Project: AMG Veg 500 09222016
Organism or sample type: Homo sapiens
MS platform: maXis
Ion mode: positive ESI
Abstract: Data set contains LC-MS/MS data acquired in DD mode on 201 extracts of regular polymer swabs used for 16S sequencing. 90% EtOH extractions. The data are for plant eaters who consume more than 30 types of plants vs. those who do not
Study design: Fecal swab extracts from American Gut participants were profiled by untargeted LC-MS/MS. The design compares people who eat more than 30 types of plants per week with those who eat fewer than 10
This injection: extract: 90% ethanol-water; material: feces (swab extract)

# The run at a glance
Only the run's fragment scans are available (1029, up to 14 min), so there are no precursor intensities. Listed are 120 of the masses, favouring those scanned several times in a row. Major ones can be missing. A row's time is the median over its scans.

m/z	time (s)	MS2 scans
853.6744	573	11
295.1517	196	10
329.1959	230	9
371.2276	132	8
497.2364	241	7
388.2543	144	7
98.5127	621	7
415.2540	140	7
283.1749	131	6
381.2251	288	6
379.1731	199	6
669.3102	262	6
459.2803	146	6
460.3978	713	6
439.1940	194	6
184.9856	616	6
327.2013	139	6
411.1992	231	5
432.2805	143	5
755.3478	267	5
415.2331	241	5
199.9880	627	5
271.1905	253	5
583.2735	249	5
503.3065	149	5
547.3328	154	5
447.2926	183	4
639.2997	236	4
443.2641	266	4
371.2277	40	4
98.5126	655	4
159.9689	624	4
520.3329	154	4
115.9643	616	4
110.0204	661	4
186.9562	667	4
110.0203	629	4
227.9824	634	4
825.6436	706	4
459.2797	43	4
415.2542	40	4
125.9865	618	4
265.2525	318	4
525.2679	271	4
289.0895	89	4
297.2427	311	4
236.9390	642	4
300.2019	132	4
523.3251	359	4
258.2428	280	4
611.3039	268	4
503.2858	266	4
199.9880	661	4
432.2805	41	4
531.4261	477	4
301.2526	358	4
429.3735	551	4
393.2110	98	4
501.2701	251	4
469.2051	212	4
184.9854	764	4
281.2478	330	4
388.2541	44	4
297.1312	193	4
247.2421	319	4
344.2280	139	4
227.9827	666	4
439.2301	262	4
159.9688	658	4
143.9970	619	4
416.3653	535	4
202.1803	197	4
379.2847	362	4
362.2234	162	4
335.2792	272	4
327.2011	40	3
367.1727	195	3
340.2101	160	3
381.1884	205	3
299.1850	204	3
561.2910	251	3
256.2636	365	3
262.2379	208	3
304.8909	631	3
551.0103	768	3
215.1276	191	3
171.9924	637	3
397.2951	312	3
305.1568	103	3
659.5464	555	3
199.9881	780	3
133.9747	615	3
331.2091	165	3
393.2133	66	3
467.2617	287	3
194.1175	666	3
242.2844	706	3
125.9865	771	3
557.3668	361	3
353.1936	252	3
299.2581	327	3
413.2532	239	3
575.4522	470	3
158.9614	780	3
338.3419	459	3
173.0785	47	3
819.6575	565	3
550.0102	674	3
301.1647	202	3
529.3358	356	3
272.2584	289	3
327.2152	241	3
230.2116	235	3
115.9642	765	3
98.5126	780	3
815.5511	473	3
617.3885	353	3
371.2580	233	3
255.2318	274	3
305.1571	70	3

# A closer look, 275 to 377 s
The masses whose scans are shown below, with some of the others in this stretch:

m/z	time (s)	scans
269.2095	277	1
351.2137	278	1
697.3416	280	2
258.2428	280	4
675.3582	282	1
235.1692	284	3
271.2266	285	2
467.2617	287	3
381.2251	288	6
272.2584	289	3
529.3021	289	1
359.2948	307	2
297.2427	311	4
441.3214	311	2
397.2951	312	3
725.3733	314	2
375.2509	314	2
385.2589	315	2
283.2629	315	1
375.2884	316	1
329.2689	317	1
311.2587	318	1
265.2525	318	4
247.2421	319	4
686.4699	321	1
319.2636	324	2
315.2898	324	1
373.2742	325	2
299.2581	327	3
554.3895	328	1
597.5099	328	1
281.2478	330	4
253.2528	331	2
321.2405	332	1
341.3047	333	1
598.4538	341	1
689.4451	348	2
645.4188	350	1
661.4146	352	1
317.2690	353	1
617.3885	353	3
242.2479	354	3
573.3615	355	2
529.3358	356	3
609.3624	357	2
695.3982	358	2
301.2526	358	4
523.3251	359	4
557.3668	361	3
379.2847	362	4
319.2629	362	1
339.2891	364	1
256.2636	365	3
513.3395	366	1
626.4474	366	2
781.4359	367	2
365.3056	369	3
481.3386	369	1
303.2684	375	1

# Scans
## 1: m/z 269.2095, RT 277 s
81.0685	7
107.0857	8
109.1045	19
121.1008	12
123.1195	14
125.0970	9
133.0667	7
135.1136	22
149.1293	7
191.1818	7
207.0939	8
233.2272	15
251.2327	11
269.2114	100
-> Small ions: 121.1008 C9H13+, 107.0857 C8H11+. No formula scored well. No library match.

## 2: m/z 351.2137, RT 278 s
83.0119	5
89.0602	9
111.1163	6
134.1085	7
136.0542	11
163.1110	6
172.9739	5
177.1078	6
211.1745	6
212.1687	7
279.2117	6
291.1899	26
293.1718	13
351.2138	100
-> Small ions: 111.1163 C8H15+, 89.0602 C4H9O2+. No formula scored well. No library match.

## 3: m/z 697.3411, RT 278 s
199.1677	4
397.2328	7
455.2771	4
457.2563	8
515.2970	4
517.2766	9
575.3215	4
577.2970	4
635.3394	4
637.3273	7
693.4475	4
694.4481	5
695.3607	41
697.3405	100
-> Losses from the precursor: C6H12O6 to 517.2766. No formula scored well. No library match.

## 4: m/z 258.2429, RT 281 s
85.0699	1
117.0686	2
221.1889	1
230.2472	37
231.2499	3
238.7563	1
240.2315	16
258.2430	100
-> Losses from the precursor: H2O to 240.2315, CO to 230.2472. Formula candidates: C15H32NO2+, score 0.91. The first would be C15H31NO2 as [M+H]+. If C15H32NO2+: fragments: 240.2315 C15H30NO+, 230.2472 C14H32NO+. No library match.

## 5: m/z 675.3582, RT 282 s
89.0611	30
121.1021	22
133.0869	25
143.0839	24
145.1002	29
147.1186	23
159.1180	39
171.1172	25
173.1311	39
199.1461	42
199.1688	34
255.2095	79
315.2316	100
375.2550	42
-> Small ions: 171.1172 C13H15+, 121.1021 C9H13+. No formula scored well. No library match.

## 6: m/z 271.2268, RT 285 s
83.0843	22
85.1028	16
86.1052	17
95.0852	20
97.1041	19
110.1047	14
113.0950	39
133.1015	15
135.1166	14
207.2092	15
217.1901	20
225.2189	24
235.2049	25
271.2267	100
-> Ion formula probably C16H31O3+.

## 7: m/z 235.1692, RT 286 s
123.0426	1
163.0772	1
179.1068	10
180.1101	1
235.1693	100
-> 3,5-Ditert-butyl-4-hydroxybenzaldehyde, CC(C)(C)c1cc(C=O)cc(C(C)(C)C)c1O; C15H22O2, [M+H]+. No standard was run. Estimated probability 0.91.
Fragment ions:
- 235.1693 C15H23O2+ (precursor)
- 179.1068 C11H15O2+ from *c1cc(C=O)cc(C(C)(C)C)c1O
Ranked candidates for C15H22O2 [M+H]+:
- 91% 3,5-Ditert-butyl-4-hydroxybenzaldehyde, CC(C)(C)c1cc(C=O)cc(C(C)(C)C)c1O
- 5% 3,5-Di-tert-butylsalicylaldehyde, CC(C)(C)c1cc(C=O)c(O)c(C(C)(C)C)c1
- 4% none of these

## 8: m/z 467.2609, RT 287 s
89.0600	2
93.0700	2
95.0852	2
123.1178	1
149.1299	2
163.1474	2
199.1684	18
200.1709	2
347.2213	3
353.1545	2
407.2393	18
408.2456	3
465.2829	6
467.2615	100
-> Ion formula probably C23H40NaO8+. This scan alone may not settle the call.

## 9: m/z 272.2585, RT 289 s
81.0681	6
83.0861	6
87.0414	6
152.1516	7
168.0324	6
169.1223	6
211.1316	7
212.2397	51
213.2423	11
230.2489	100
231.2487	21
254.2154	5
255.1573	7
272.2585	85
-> Ion C16H34NO2+, likely [M+H]+ of C16H33NO2; structure open. This scan alone may not settle the call. Estimated probability 0.71.
Fragment ions:
- 272.2585 C16H34NO2+ (precursor)
- 230.2489 C14H32NO+ (loss of C2H2O)
- 83.0861 C6H11+
Ranked candidates for C16H33NO2 [M+H]+:
- 18% N-dodecyl-N-(2-hydroxyethyl)acetamide, CCCCCCCCCCCCN(CCO)C(C)=O
- 82% none of these

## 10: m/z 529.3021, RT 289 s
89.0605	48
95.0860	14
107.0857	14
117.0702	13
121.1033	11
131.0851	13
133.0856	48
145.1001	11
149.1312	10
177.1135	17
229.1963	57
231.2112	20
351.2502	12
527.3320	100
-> Ion formula probably C27H45O10+. This scan alone may not settle the call. Estimated probability 0.75.
Fragment ions:
- 231.2112 C17H27+
- 229.1963 C17H25+
- 133.0856 C6H13O3+
- 131.0851 C10H11+
- 117.0702 C9H9+
- 107.0857 C8H11+
- 95.0860 C7H11+
- 89.0605 C4H9O2+

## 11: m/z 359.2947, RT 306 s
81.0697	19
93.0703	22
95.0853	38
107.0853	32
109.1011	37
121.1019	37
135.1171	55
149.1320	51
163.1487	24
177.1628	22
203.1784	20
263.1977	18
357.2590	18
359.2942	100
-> Ion formula C24H39O2+; adduct and structure open. Estimated probability 1.00. Class: Steroids and steroid derivatives.
Fragment ions:
- 359.2942 C24H39O2+ (precursor)
- 163.1487 C12H19+
- 149.1320 C11H17+
- 135.1171 C10H15+
- 121.1019 C9H13+
- 109.1011 C8H13+
- 107.0853 C8H11+
- 95.0853 C7H11+
- 93.0703 C7H9+
- 81.0697 C6H9+

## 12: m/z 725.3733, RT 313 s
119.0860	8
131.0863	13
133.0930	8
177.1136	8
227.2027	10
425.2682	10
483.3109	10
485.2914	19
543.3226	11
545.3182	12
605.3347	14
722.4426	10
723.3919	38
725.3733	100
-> Small ions: 131.0863 C10H11+, 119.0860 C9H11+. No formula scored well. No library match.

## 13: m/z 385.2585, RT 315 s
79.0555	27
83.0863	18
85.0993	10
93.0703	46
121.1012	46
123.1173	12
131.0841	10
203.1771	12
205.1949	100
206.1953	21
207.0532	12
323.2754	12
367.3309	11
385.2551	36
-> Ion formula C21H37O6+; adduct and structure open. Estimated probability 0.93.
Fragment ions:
- 385.2551 C21H37O6+ (precursor)
- 205.1949 C15H25+
- 123.1173 C9H15+
- 121.1012 C9H13+
- 93.0703 C7H9+
- 83.0863 C6H11+

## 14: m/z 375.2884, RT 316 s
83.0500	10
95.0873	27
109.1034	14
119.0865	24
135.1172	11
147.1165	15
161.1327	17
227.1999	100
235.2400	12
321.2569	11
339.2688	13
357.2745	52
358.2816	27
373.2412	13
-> Ion formula probably C24H39O3+. Estimated probability 0.83. Class: Steroids and steroid derivatives.
Fragment ions:
- 339.2688 C24H35O+ (loss of 2 H2O)
- 321.2569 C24H33+ (loss of 3 H2O)
- 227.1999 C14H27O2+
- 161.1327 C12H17+
- 147.1165 C11H15+
- 135.1172 C10H15+
- 119.0865 C9H11+
- 83.0500 C5H7O+

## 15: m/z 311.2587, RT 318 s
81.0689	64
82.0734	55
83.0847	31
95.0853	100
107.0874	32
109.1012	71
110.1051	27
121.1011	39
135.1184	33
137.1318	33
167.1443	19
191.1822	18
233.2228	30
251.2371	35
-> Ion formula C19H35O3+; adduct and structure open. This scan alone may not settle the call.

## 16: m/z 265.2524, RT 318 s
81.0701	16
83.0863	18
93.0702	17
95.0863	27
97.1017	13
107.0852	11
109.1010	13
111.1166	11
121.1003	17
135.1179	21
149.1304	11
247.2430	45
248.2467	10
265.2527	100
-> Ion formula C18H33O+; adduct and structure open. Estimated probability 1.00. Class: Fatty Acyls.
Fragment ions:
- 265.2527 C18H33O+ (precursor)
- 247.2430 C18H31+ (loss of H2O)
- 135.1179 C10H15+
- 111.1166 C8H15+
- 109.1010 C8H13+
- 107.0852 C8H11+
- 97.1017 C7H13+
- 95.0863 C7H11+
- 93.0702 C7H9+
- 83.0863 C6H11+
- 81.0701 C6H9+

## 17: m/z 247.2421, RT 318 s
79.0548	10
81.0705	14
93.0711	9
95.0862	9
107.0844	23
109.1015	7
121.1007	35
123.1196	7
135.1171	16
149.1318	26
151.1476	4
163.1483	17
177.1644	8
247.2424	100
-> Ion formula C18H31+; adduct and structure open. Estimated probability 1.00.
Fragment ions:
- 247.2424 C18H31+ (precursor)
- 177.1644 C13H21+ (loss of C5H10)
- 163.1483 C12H19+ (loss of C6H12)
- 151.1476 C11H19+ (loss of C7H12)
- 149.1318 C11H17+ (loss of C7H14)
- 135.1171 C10H15+
- 121.1007 C9H13+
- 109.1015 C8H13+
- 95.0862 C7H11+
- 81.0705 C6H9+
- 79.0548 C6H7+

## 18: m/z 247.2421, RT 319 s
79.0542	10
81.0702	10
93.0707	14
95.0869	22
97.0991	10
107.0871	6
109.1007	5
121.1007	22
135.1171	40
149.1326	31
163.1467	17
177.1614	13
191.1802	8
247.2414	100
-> Ion formula C18H31+; adduct and structure open. Estimated probability 1.00.
Fragment ions:
- 247.2414 C18H31+ (precursor)
- 191.1802 C14H23+ (loss of C4H8)
- 149.1326 C11H17+ (loss of C7H14)
- 135.1171 C10H15+
- 121.1007 C9H13+
- 109.1007 C8H13+
- 93.0707 C7H9+
- 81.0702 C6H9+
- 79.0542 C6H7+

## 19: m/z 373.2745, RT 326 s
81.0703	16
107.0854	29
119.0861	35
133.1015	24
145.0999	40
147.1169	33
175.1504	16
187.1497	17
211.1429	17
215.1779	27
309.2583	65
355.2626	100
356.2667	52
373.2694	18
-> Ion formula C24H37O3+; adduct and structure open. Estimated probability 1.00. Class: Steroids and steroid derivatives.
Fragment ions:
- 355.2626 C24H35O2+ (loss of H2O)
- 309.2583 C23H33+ (loss of CH2O2 + H2O)
- 147.1169 C11H15+
- 133.1015 C10H13+
- 119.0861 C9H11+
- 107.0854 C8H11+
- 81.0703 C6H9+
Ranked candidates for C24H38O4 [M+H-H2O]+:
- 10% 3a,7k-chenodeoxy-cholic-acid, CC(CCC(=O)O)C1CCC2C3C(=O)CC4CC(O)CCC4(C)C3CCC12C
- 90% none of these

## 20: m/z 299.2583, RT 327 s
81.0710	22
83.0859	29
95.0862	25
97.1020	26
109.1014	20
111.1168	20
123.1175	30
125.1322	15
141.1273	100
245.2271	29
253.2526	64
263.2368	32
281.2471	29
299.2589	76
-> Ion formula C18H35O3+; adduct and structure open. Estimated probability 1.00. Class: Fatty Acyls.
Fragment ions:
- 299.2589 C18H35O3+ (precursor)
- 281.2471 C18H33O2+ (loss of H2O)
- 263.2368 C18H31O+ (loss of 2 H2O)
- 253.2526 C17H33O+ (loss of CH2O2)
- 245.2271 C18H29+ (loss of 3 H2O)
- 141.1273 C9H17O+
- 125.1322 C9H17+
- 123.1175 C9H15+
- 111.1168 C8H15+
- 109.1014 C8H13+
- 97.1020 C7H13+
- 95.0862 C7H11+
- 83.0859 C6H11+
- 81.0710 C6H9+

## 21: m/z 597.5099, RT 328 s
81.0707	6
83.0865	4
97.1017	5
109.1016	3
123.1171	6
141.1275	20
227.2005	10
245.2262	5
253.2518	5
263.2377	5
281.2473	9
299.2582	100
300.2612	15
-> Ion formula C36H69O6+; adduct and structure open. Estimated probability 1.00. Class: Fatty Acyls.
Fragment ions:
- 299.2582 C18H35O3+
- 281.2473 C18H33O2+
- 263.2377 C18H31O+
- 253.2518 C17H33O+
- 245.2262 C18H29+
- 227.2005 C14H27O2+
- 141.1275 C9H17O+
- 123.1171 C9H15+
- 97.1017 C7H13+
- 81.0707 C6H9+

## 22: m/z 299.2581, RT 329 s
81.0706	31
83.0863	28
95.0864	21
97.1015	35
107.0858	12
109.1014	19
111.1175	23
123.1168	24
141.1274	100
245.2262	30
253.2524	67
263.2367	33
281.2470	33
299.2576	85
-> Ion formula C18H35O3+; adduct and structure open. Estimated probability 1.00. Class: Fatty Acyls.
Fragment ions:
- 299.2576 C18H35O3+ (precursor)
- 281.2470 C18H33O2+ (loss of H2O)
- 263.2367 C18H31O+ (loss of 2 H2O)
- 253.2524 C17H33O+ (loss of CH2O2)
- 245.2262 C18H29+ (loss of 3 H2O)
- 141.1274 C9H17O+
- 123.1168 C9H15+
- 111.1175 C8H15+
- 109.1014 C8H13+
- 107.0858 C8H11+
- 97.1015 C7H13+
- 95.0864 C7H11+
- 83.0863 C6H11+
- 81.0706 C6H9+

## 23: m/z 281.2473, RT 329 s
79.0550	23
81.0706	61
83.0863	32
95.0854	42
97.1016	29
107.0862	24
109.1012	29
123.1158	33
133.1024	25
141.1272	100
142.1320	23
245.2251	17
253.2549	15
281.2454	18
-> Ion formula C18H33O2+; adduct and structure open. Estimated probability 1.00.
Fragment ions:
- 281.2454 C18H33O2+ (precursor)
- 141.1272 C9H17O+
- 109.1012 C8H13+
- 107.0862 C8H11+
- 97.1016 C7H13+
- 95.0854 C7H11+
- 83.0863 C6H11+
- 81.0706 C6H9+
- 79.0550 C6H7+

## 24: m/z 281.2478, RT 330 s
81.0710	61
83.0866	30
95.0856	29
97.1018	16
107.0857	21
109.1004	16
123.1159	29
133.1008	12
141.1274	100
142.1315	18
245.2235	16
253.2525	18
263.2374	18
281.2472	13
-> Ion formula C18H33O2+; adduct and structure open. Estimated probability 1.00.
Fragment ions:
- 281.2472 C18H33O2+ (precursor)
- 263.2374 C18H31O+ (loss of H2O)
- 253.2525 C17H33O+ (loss of CO)
- 141.1274 C9H17O+
- 133.1008 C10H13+
- 109.1004 C8H13+
- 107.0857 C8H11+
- 97.1018 C7H13+
- 95.0856 C7H11+
- 83.0866 C6H11+

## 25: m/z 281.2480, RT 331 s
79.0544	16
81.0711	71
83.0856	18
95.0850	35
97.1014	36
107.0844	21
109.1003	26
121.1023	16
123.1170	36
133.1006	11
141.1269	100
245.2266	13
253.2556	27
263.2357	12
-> Ion formula C18H33O2+; adduct and structure open. Estimated probability 1.00.
Fragment ions:
- 245.2266 C18H29+ (loss of 2 H2O)
- 141.1269 C9H17O+
- 133.1006 C10H13+
- 123.1170 C9H15+
- 121.1023 C9H13+
- 109.1003 C8H13+
- 97.1014 C7H13+
- 95.0850 C7H11+
- 83.0856 C6H11+
- 79.0544 C6H7+

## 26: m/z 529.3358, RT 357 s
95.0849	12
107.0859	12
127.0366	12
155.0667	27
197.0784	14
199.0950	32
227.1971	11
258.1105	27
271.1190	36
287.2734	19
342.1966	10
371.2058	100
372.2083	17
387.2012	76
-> Small ions: 107.0859 C8H11+. No formula scored well. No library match.

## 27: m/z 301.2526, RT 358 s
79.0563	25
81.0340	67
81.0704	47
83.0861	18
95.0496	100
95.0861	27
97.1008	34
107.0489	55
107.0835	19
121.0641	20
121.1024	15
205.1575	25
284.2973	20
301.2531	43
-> Ion formula C21H33O+; adduct and structure open. Estimated probability 0.99.
Fragment ions:
- 301.2531 C21H33O+ (precursor)
- 121.0641 C8H9O+
- 107.0489 C7H7O+
- 97.1008 C7H13+
- 95.0861 C7H11+
- 95.0496 C6H7O+
- 83.0861 C6H11+
- 81.0704 C6H9+
- 81.0340 C5H5O+
Ranked candidates:
- 44% 2-[(1E,8Z,11Z)-heptadeca-1,8,11-trienyl]furan, CCCCCC=CCC=CCCCCCC=Cc1ccco1 as [M+H]+
- 9% 1,4-Epoxy-16-hydroxyheneicos-1,3,12,14-tetraene, CCCCCC(O)C=CC=CCCCCCCCc1ccco1 as [M+H-H2O]+
- 47% none of these

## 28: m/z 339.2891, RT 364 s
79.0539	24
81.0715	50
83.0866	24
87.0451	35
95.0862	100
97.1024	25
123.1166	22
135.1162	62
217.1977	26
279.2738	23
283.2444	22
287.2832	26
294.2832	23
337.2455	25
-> Ion formula C21H39O3+; adduct and structure open.

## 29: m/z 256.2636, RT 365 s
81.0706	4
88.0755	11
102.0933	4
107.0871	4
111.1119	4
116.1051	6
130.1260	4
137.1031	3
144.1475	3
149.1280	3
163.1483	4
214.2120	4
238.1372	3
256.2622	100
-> Small ions: 88.0755 C4H10NO+. No formula scored well. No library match.

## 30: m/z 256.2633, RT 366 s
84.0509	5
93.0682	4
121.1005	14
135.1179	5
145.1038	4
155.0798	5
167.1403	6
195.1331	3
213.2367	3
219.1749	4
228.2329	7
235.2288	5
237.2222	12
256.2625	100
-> Ion formula probably C16H34NO+.

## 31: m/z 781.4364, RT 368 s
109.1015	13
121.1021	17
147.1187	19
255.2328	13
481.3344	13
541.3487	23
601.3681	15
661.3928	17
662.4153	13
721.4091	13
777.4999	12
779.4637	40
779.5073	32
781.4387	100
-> Ion formula probably C41H65O14+.

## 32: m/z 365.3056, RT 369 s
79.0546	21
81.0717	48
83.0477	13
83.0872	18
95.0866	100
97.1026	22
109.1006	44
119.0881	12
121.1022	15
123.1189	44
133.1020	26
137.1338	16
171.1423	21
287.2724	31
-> Ion formula C23H41O3+; adduct and structure open.

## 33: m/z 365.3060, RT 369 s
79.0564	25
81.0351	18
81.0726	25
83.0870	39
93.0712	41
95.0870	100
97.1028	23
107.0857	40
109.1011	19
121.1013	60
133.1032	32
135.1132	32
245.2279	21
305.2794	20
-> Ion formula C23H41O3+; adduct and structure open. This scan alone may not settle the call.

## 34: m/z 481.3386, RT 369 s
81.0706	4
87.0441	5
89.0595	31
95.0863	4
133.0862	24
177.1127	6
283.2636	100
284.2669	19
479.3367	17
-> Small ions: 133.0862 C6H13O3+, 89.0595 C4H9O2+. Formula candidates: C24H49O9+, score 0.32. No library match.

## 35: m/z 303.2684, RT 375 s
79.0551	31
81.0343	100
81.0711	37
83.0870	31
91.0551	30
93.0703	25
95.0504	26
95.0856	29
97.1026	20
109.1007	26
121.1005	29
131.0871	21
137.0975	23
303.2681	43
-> Ion formula C21H35O+; adduct and structure open. Estimated probability 1.00.
Fragment ions:
- 303.2681 C21H35O+ (precursor)
- 121.1005 C9H13+
- 109.1007 C8H13+
- 95.0856 C7H11+
- 93.0703 C7H9+
- 91.0551 C7H7+
- 81.0343 C5H5O+
- 79.0551 C6H7+
Ranked candidates for C21H34O [M+H]+:
- 11% 2-[(8Z,11Z)-heptadeca-8,11-dienyl]furan, CCCCCC=CCC=CCCCCCCCc1ccco1
- 89% none of these

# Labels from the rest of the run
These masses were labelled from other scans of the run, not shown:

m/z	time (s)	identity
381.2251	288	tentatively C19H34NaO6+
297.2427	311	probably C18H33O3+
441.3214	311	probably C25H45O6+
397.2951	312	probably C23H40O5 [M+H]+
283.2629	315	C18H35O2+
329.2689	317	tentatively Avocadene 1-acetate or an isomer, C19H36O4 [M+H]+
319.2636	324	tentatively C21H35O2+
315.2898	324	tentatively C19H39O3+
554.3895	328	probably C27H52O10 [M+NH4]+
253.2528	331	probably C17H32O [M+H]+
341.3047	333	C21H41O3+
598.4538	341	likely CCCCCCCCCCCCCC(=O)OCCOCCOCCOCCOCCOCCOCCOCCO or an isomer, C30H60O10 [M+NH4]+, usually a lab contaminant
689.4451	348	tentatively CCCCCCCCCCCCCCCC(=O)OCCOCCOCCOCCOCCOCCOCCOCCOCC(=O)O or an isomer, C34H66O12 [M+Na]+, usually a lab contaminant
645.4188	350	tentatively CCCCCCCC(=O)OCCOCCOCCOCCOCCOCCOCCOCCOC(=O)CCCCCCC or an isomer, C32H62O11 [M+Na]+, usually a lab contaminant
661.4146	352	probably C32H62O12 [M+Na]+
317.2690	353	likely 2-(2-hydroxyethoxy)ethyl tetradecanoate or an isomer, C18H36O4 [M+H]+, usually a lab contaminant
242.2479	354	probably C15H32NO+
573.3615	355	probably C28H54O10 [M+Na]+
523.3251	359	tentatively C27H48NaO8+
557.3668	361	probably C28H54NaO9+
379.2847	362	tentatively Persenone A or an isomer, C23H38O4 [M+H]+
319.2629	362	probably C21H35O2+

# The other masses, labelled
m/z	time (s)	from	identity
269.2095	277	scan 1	unknown
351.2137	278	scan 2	unknown
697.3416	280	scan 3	unknown
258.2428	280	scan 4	unknown
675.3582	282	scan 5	unknown
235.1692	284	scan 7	3,5-Ditert-butyl-4-hydroxybenzaldehyde, C15H22O2 [M+H]+, usually a lab contaminant
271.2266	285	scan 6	tentatively C16H31O3+
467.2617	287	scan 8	tentatively C23H40NaO8+
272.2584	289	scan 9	probably C16H33NO2 [M+H]+
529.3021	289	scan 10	tentatively C27H45O10+
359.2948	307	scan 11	C24H39O2+
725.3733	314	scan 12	unknown
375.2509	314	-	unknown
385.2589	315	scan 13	C21H37O6+
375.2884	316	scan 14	tentatively C24H39O3+
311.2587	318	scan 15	probably C19H35O3+
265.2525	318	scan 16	C18H33O+
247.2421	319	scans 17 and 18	C18H31+
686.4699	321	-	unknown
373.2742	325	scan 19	C24H37O3+
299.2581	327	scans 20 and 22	C18H35O3+
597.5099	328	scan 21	C36H69O6+
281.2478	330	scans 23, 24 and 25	C18H33O2+
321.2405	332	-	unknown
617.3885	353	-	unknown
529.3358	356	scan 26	unknown
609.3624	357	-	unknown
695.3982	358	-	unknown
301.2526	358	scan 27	C21H33O+
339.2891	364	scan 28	probably C21H39O3+
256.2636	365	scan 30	tentatively C16H34NO+
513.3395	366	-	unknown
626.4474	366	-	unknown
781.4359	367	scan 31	tentatively C41H65O14+
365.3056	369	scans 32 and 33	probably C23H41O3+
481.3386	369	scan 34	unknown
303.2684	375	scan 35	C21H35O+